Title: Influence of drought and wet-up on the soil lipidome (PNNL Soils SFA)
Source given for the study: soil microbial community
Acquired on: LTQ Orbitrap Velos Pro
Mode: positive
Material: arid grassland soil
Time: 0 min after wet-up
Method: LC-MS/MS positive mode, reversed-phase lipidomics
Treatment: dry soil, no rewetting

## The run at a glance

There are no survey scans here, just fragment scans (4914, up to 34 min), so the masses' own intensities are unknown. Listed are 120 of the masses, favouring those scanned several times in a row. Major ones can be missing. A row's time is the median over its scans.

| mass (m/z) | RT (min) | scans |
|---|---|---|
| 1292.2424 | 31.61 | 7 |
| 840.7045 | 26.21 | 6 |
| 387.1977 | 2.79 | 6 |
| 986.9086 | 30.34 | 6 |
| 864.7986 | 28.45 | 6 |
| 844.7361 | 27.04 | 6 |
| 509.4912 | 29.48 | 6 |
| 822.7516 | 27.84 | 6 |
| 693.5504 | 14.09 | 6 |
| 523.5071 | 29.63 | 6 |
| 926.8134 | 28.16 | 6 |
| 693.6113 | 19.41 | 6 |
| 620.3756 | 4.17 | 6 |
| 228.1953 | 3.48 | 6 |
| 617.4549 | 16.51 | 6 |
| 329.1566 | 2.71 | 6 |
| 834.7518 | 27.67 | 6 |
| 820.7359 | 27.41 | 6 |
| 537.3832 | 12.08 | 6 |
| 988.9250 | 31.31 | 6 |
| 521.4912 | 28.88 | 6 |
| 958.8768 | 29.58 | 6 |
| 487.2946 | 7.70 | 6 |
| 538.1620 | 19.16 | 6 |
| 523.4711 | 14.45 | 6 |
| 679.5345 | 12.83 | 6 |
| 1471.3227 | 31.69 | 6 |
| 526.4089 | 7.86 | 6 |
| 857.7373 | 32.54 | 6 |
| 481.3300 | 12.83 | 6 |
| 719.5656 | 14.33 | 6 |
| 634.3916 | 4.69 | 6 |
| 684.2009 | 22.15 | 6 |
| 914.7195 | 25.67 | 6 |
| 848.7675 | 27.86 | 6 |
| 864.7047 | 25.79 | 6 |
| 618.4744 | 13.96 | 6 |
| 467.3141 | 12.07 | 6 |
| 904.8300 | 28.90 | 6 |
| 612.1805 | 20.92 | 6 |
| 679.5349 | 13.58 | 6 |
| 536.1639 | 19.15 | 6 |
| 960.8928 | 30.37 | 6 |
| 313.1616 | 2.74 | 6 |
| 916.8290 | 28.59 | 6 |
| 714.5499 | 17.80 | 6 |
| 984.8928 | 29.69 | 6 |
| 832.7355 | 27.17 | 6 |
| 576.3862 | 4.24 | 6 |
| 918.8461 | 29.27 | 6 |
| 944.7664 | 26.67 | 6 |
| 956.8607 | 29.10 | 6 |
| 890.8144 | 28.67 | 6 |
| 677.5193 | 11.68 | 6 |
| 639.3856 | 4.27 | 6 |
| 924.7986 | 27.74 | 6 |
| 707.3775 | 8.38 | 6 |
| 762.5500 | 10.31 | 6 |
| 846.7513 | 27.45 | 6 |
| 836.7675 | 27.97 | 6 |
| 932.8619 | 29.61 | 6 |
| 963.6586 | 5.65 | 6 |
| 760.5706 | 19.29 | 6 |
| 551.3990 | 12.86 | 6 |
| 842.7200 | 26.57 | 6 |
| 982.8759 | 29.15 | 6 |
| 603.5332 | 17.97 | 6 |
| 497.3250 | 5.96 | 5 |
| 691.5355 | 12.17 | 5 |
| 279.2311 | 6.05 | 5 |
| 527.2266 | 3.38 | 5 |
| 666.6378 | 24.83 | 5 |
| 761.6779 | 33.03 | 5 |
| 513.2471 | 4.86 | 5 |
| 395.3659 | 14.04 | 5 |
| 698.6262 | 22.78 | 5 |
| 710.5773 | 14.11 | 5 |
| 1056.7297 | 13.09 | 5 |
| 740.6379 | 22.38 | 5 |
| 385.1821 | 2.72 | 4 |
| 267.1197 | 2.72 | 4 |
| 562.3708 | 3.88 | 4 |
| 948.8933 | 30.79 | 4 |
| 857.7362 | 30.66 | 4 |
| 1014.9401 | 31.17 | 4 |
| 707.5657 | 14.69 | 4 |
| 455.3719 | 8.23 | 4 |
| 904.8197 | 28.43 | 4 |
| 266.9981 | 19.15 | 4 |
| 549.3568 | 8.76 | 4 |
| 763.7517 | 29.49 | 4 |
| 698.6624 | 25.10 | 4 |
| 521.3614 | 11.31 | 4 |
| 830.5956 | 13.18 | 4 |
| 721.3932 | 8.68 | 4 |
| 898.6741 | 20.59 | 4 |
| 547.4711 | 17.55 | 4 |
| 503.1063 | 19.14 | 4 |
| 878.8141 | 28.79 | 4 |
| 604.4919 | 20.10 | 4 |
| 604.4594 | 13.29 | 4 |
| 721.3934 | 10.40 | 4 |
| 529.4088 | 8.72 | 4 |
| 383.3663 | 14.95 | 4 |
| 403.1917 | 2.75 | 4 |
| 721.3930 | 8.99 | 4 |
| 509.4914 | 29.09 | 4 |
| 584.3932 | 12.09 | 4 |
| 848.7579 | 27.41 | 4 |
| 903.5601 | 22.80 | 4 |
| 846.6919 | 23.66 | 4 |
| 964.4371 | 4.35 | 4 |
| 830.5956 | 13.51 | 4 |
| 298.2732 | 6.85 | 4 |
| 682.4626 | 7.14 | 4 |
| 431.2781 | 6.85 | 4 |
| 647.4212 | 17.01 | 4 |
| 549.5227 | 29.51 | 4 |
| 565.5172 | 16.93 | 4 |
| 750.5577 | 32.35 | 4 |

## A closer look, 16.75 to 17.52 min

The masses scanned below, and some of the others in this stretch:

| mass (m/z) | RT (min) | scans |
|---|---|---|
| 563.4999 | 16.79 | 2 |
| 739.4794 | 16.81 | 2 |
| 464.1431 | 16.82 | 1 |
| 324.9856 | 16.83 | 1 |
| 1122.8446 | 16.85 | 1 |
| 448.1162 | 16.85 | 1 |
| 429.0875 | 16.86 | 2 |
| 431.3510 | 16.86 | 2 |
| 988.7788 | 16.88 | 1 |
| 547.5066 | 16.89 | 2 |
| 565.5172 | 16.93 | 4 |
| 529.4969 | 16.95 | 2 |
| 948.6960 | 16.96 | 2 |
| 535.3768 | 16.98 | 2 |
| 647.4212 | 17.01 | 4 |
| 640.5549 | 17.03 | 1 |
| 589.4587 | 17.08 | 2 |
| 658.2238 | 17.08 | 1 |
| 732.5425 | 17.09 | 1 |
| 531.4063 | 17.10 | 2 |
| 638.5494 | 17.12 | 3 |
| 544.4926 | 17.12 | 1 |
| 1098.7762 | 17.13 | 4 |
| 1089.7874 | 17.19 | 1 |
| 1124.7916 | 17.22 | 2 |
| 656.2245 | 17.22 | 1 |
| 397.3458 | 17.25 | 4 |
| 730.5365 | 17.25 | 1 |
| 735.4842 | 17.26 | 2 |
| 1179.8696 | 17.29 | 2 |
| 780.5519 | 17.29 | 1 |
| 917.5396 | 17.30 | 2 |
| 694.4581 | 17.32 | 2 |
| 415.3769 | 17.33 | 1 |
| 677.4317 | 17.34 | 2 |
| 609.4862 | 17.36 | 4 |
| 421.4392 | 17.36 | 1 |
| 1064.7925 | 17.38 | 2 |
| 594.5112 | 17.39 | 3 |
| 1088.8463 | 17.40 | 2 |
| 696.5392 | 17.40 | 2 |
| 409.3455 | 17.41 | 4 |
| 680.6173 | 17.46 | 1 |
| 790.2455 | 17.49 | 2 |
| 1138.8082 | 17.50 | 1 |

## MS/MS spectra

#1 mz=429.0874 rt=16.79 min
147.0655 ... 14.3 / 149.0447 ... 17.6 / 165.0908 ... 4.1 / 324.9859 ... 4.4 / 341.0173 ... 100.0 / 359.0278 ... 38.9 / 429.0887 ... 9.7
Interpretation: Reads as siloxane background ion.

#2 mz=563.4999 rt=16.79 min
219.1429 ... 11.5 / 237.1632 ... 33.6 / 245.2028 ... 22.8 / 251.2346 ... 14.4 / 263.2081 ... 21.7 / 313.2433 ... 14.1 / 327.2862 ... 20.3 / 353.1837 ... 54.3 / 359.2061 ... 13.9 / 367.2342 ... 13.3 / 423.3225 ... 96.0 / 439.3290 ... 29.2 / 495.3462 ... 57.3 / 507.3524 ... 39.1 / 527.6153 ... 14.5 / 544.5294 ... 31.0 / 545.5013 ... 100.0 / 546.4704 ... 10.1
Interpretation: Ion formula C36H67O4+; adduct and structure open. This scan alone may not settle the call. Some main peaks are unassigned, so the spectrum may be mixed.

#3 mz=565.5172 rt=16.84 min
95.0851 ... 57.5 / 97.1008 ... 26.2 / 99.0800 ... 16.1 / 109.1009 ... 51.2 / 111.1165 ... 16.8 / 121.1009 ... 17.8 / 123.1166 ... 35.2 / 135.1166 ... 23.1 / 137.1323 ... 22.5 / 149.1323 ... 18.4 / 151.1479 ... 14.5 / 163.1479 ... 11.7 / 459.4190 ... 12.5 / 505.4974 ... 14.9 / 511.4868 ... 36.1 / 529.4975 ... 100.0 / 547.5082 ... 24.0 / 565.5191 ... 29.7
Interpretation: Ion formula C36H69O4+; adduct and structure open. Likely class: Fatty Acyls.
Assigned peaks:
95.0851: C7H11+
97.1008: C7H13+
99.0800: C6H11O+
109.1009: C8H13+
111.1165: C8H15+
121.1009: C9H13+
123.1166: C9H15+
135.1166: C10H15+
137.1323: C10H17+
149.1323: C11H17+
151.1479: C11H19+
163.1479: C12H19+
505.4974: C34H65O2+ (loss of C2H4O2)
511.4868: C36H63O+ (loss of 3 H2O)
529.4975: C36H65O2+ (loss of 2 H2O)
547.5082: C36H67O3+ (loss of H2O)
565.5191: C36H69O4+ precursor

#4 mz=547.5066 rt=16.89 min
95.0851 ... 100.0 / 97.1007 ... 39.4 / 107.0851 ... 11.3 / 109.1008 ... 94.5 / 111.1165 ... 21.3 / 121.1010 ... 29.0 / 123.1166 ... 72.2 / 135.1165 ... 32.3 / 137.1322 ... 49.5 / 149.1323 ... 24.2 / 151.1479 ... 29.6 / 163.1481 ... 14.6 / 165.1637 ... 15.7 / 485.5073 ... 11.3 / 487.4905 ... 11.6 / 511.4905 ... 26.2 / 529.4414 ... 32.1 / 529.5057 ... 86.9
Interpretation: Low-mass fragments fit 165.1637 C12H21+, 163.1481 C12H19+, 151.1479 C11H19+, 149.1323 C11H17+, 137.1322 C10H17+, 135.1165 C10H15+, 123.1166 C9H15+, 121.1010 C9H13+, 111.1165 C8H15+, 109.1008 C8H13+, 107.0851 C8H11+, 97.1007 C7H13+, 95.0851 C7H11+. No confident formula. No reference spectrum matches.

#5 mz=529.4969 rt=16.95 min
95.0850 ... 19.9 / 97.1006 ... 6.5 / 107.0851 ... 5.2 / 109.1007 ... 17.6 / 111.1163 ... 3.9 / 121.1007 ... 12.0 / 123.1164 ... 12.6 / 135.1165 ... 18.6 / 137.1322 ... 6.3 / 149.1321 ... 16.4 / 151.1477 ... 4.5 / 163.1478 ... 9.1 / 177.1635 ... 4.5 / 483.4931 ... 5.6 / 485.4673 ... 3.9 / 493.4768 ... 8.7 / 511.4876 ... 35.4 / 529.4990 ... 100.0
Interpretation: Best ion formula, uncertain: C36H65O2+.
Assigned peaks:
95.0850: C7H11+
97.1006: C7H13+
107.0851: C8H11+
109.1007: C8H13+
111.1163: C8H15+
121.1007: C9H13+
123.1164: C9H15+
135.1165: C10H15+
137.1322: C10H17+
149.1321: C11H17+
151.1477: C11H19+
163.1478: C12H19+
177.1635: C13H21+
483.4931: C35H63+ (loss of CH2O2)
493.4768: C36H61+ (loss of 2 H2O)
511.4876: C36H63O+ (loss of H2O)
529.4990: C36H65O2+ precursor

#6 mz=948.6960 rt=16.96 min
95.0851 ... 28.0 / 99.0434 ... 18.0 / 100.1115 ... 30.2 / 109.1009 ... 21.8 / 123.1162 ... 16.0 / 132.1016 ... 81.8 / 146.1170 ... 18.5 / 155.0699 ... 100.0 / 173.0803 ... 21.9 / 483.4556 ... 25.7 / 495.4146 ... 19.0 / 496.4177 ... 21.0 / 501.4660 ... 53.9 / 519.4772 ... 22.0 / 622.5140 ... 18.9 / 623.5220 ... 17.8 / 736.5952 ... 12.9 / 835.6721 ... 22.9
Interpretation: Low-mass fragments fit 155.0699 C8H11O3+, 132.1016 C6H14NO2+, 123.1162 C9H15+, 109.1009 C8H13+, 100.1115 C6H14N+, 95.0851 C7H11+. No confident formula. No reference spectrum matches.

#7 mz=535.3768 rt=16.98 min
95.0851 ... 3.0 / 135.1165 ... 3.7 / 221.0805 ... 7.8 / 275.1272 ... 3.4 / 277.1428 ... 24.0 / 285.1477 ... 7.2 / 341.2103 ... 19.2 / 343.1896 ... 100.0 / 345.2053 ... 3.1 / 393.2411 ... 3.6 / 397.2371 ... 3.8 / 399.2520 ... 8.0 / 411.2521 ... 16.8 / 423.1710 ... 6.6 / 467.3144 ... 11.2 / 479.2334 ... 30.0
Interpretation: Best ion formula, uncertain: C35H51O4+.
Assigned peaks:
221.0805: C12H13O4+
277.1428: C16H21O4+
285.1477: C18H21O3+
341.2103: C22H29O3+
343.1896: C21H27O4+
399.2520: C25H35O4+
411.2521: C26H35O4+
467.3144: C30H43O4+ (loss of C5H8)

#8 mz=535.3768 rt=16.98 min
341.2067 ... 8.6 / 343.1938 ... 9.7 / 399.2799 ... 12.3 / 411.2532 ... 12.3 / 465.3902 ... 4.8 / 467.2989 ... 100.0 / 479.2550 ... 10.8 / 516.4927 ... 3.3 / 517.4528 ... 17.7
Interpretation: Best ion formula, uncertain: C35H51O4+. This scan alone may not settle the call. Some main peaks are unassigned, so the spectrum may be mixed.

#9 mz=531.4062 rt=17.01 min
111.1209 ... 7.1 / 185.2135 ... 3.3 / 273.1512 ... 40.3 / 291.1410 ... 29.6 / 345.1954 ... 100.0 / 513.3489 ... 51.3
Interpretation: Best ion formula, uncertain: C30H59O5S+. This scan alone may not settle the call. Some main peaks are unassigned, so the spectrum may be mixed.

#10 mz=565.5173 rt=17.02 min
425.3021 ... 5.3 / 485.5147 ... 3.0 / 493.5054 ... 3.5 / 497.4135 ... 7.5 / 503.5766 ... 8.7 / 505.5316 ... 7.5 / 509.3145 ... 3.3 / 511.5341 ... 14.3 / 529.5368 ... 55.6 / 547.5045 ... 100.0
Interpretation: Ion formula C36H69O4+; adduct and structure open. This scan alone may not settle the call.
Assigned peaks:
547.5045: C36H67O3+ (loss of H2O)

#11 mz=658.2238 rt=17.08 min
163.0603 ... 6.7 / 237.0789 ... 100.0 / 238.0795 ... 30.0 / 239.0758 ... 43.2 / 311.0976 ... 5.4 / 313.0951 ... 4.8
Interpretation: Tentative formulas, best first: C34H37NNaO11+, score 0.10. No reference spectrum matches.

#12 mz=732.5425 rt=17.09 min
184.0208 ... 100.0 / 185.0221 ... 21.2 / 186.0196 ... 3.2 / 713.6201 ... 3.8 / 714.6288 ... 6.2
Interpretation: Best ion formula, uncertain: C40H77NO8P+. What was isolated is the M+2 isotope of that ion.

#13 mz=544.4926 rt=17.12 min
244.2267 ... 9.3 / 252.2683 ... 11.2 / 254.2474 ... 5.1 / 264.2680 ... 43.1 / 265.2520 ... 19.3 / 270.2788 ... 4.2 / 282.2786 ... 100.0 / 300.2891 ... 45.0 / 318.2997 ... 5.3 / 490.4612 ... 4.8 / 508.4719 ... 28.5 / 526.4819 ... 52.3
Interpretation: A weak lead: Cer 32:0;O4, C32H65NO5, [M+H]+.
Assigned peaks:
244.2267: C14H30NO2+
252.2683: C17H34N+
254.2474: C16H32NO+
264.2680: C18H34N+
265.2520: C18H33O+
270.2788: C17H36NO+
282.2786: C18H36NO+
300.2891: C18H38NO2+
318.2997: C18H40NO3+
490.4612: C32H60NO2+ (loss of 3 H2O)
508.4719: C32H62NO3+ (loss of 2 H2O)
526.4819: C32H64NO4+ (loss of H2O)

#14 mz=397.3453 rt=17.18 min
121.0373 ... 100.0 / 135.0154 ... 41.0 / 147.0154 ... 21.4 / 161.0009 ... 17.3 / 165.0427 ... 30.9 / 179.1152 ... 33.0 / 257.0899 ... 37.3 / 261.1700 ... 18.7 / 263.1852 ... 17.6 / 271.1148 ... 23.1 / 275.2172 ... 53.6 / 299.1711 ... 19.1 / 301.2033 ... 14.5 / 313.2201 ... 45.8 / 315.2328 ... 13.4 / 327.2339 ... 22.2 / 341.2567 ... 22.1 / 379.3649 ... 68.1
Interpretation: Best ion formula, uncertain: C28H45O+. This scan alone may not settle the call. Some main peaks are unassigned, so the spectrum may be mixed.

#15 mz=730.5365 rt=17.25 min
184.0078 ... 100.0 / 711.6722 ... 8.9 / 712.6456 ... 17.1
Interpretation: Best ion formula, uncertain: C40H77NO8P+.

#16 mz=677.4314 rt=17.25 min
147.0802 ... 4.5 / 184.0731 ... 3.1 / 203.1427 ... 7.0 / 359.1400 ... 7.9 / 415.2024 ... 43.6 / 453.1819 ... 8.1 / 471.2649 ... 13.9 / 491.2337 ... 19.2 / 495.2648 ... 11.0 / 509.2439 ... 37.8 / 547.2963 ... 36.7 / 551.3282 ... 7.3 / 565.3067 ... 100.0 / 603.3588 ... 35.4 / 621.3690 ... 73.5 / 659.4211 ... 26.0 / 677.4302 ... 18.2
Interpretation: Best ion formula, uncertain: C42H62O5P+.
Assigned peaks:
147.0802: C10H11O+
203.1427: C14H19O+
359.1400: C20H24O4P+
415.2024: C24H32O4P+
453.1819: C26H30O5P+
471.2649: C28H40O4P+
491.2337: C30H36O4P+
495.2648: C30H40O4P+
509.2439: C30H38O5P+
547.2963: C34H44O4P+
551.3282: C34H48O4P+
565.3067: C34H46O5P+
603.3588: C38H52O4P+ (loss of C4H10O)
621.3690: C38H54O5P+ (loss of C4H8)
659.4211: C42H60O4P+ (loss of H2O)
677.4302: C42H62O5P+ precursor

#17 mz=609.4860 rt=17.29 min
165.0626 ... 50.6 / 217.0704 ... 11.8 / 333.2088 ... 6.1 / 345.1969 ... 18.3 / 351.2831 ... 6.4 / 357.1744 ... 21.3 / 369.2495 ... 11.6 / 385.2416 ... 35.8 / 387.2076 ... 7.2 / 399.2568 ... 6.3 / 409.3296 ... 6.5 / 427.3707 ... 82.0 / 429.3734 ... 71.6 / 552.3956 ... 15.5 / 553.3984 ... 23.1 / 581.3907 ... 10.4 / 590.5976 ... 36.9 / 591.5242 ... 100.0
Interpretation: Best ion formula, uncertain: C40H65O4+. This scan alone may not settle the call. Some main peaks are unassigned, so the spectrum may be mixed.

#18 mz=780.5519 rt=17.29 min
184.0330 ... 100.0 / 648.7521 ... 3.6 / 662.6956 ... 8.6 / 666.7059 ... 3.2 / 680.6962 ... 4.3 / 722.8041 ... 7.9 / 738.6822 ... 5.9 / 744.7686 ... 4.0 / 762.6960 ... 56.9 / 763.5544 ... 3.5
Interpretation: Best ion formula, uncertain: C44H79NO8P+. This scan alone may not settle the call.

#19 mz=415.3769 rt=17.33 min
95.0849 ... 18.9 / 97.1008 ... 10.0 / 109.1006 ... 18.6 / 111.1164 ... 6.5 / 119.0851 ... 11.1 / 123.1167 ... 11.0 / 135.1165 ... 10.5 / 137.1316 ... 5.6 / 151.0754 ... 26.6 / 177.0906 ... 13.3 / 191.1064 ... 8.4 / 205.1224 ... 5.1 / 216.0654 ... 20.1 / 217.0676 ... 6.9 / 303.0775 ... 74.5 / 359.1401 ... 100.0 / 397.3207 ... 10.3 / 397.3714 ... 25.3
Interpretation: Ion C25H51O4+, likely [M+H]+ of C25H50O4; structure open.

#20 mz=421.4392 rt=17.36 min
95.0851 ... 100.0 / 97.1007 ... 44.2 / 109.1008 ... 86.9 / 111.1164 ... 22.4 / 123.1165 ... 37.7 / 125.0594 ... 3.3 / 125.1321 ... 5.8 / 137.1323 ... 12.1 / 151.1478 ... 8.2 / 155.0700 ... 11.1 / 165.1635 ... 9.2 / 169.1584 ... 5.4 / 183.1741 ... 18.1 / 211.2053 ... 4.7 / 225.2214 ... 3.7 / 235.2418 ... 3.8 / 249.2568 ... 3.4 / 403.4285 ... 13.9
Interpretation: Ion C29H57O+, likely [M+H]+ of C29H56O; structure open.
Candidates for C29H56O [M+H]+, with the chance of each:
nonacos-10-en-2-one, CCCCCCCCCCCCCCCCCCC=CCCCCCCCC(C)=O, p=18%
not listed, p=82%
Assigned peaks:
95.0851: C7H11+
97.1007: C7H13+
109.1008: C8H13+
111.1164: C8H15+
123.1165: C9H15+
125.1321: C9H17+
137.1323: C10H17+
151.1478: C11H19+
165.1635: C12H21+
169.1584: C11H21O+
183.1741: C12H23O+
211.2053: C14H27O+
403.4285: C29H55+ (loss of H2O)

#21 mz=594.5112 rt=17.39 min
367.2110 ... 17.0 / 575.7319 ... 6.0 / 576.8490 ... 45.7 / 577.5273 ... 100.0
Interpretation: Reads as inorganic or metal-containing ion.

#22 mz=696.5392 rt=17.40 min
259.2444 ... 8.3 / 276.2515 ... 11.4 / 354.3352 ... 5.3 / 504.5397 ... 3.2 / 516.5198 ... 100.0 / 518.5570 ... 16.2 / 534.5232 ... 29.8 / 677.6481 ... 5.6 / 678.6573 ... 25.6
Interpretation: Reads as inorganic or metal-containing ion.

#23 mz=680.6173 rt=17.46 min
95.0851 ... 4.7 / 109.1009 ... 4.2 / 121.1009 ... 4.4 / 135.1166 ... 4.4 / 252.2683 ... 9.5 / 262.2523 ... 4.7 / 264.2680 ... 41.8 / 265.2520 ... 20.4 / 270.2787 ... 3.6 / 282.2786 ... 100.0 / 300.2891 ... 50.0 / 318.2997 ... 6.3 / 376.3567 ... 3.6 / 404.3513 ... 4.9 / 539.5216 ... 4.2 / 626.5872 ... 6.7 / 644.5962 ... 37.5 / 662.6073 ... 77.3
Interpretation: Likely the lipid Cer 42:2;O4 (C42H81NO5, [M+H]+).
Assigned peaks:
95.0851: C7H11+
109.1009: C8H13+
121.1009: C9H13+
135.1166: C10H15+
252.2683: C17H34N+
262.2523: C18H32N+
264.2680: C18H34N+
265.2520: C18H33O+
282.2786: C18H36NO+
300.2891: C18H38NO2+
318.2997: C18H40NO3+
626.5872: C42H76NO2+ (loss of 3 H2O)
644.5962: C42H78NO3+ (loss of 2 H2O)
662.6073: C42H80NO4+ (loss of H2O)

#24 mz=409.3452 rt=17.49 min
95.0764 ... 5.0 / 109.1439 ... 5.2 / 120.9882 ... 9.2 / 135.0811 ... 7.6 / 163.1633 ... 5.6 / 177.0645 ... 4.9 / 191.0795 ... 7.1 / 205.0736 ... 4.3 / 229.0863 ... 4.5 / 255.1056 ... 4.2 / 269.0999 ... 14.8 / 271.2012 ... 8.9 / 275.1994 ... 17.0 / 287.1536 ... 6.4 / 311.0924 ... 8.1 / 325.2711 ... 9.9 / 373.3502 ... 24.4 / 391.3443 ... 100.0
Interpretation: Ion formula C29H45O+; adduct and structure open. This scan alone may not settle the call. Some main peaks are unassigned, so the spectrum may be mixed.

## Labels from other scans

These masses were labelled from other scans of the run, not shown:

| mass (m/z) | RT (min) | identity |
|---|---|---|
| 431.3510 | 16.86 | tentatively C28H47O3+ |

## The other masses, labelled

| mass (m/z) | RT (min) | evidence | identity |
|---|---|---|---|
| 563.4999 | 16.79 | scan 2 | probably C36H67O4+ (the spectrum may be mixed) |
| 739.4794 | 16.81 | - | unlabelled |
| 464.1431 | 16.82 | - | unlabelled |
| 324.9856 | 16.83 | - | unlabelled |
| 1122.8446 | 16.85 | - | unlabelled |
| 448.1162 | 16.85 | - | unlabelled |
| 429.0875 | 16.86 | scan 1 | probably a siloxane background ion |
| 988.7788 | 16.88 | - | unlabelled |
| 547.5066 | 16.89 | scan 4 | unlabelled |
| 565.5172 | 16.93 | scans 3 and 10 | C36H69O4+ |
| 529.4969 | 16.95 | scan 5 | tentatively C36H65O2+ |
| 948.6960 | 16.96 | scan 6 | unlabelled |
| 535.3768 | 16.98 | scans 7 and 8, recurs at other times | tentatively C35H51O4+ (perhaps background, or a peak's tail) |
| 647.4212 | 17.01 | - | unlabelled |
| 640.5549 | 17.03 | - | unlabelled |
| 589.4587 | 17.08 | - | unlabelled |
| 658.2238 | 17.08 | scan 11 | unlabelled |
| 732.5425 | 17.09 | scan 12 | perhaps an isotope peak of C40H77NO8P+ |
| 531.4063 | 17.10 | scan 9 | tentatively C30H59O5S+ (the spectrum may be mixed) |
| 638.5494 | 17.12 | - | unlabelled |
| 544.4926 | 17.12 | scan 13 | tentatively Cer 32:0;O4, C32H65NO5 [M+H]+ |
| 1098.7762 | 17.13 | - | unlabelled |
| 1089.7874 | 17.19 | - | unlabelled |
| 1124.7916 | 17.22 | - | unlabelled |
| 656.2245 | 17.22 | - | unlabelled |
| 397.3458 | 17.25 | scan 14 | tentatively C28H45O+ (the spectrum may be mixed) |
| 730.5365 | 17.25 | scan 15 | tentatively C40H77NO8P+ |
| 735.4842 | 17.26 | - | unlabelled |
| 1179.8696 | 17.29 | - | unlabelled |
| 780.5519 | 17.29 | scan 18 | tentatively C44H79NO8P+ |
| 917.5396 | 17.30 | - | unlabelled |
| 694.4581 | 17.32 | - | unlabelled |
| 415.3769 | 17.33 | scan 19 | probably C25H50O4 [M+H]+ |
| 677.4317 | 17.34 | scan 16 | tentatively C42H62O5P+ |
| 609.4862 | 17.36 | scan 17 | tentatively C40H65O4+ (the spectrum may be mixed) |
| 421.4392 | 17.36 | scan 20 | probably C29H56O [M+H]+ |
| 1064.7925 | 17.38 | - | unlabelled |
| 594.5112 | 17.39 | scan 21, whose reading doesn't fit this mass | unlabelled |
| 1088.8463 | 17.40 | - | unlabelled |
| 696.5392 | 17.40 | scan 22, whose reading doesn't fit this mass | unlabelled |
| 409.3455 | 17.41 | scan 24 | probably C29H45O+ (the spectrum may be mixed) |
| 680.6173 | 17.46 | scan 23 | likely Cer 42:2;O4, C42H81NO5 [M+H]+ |
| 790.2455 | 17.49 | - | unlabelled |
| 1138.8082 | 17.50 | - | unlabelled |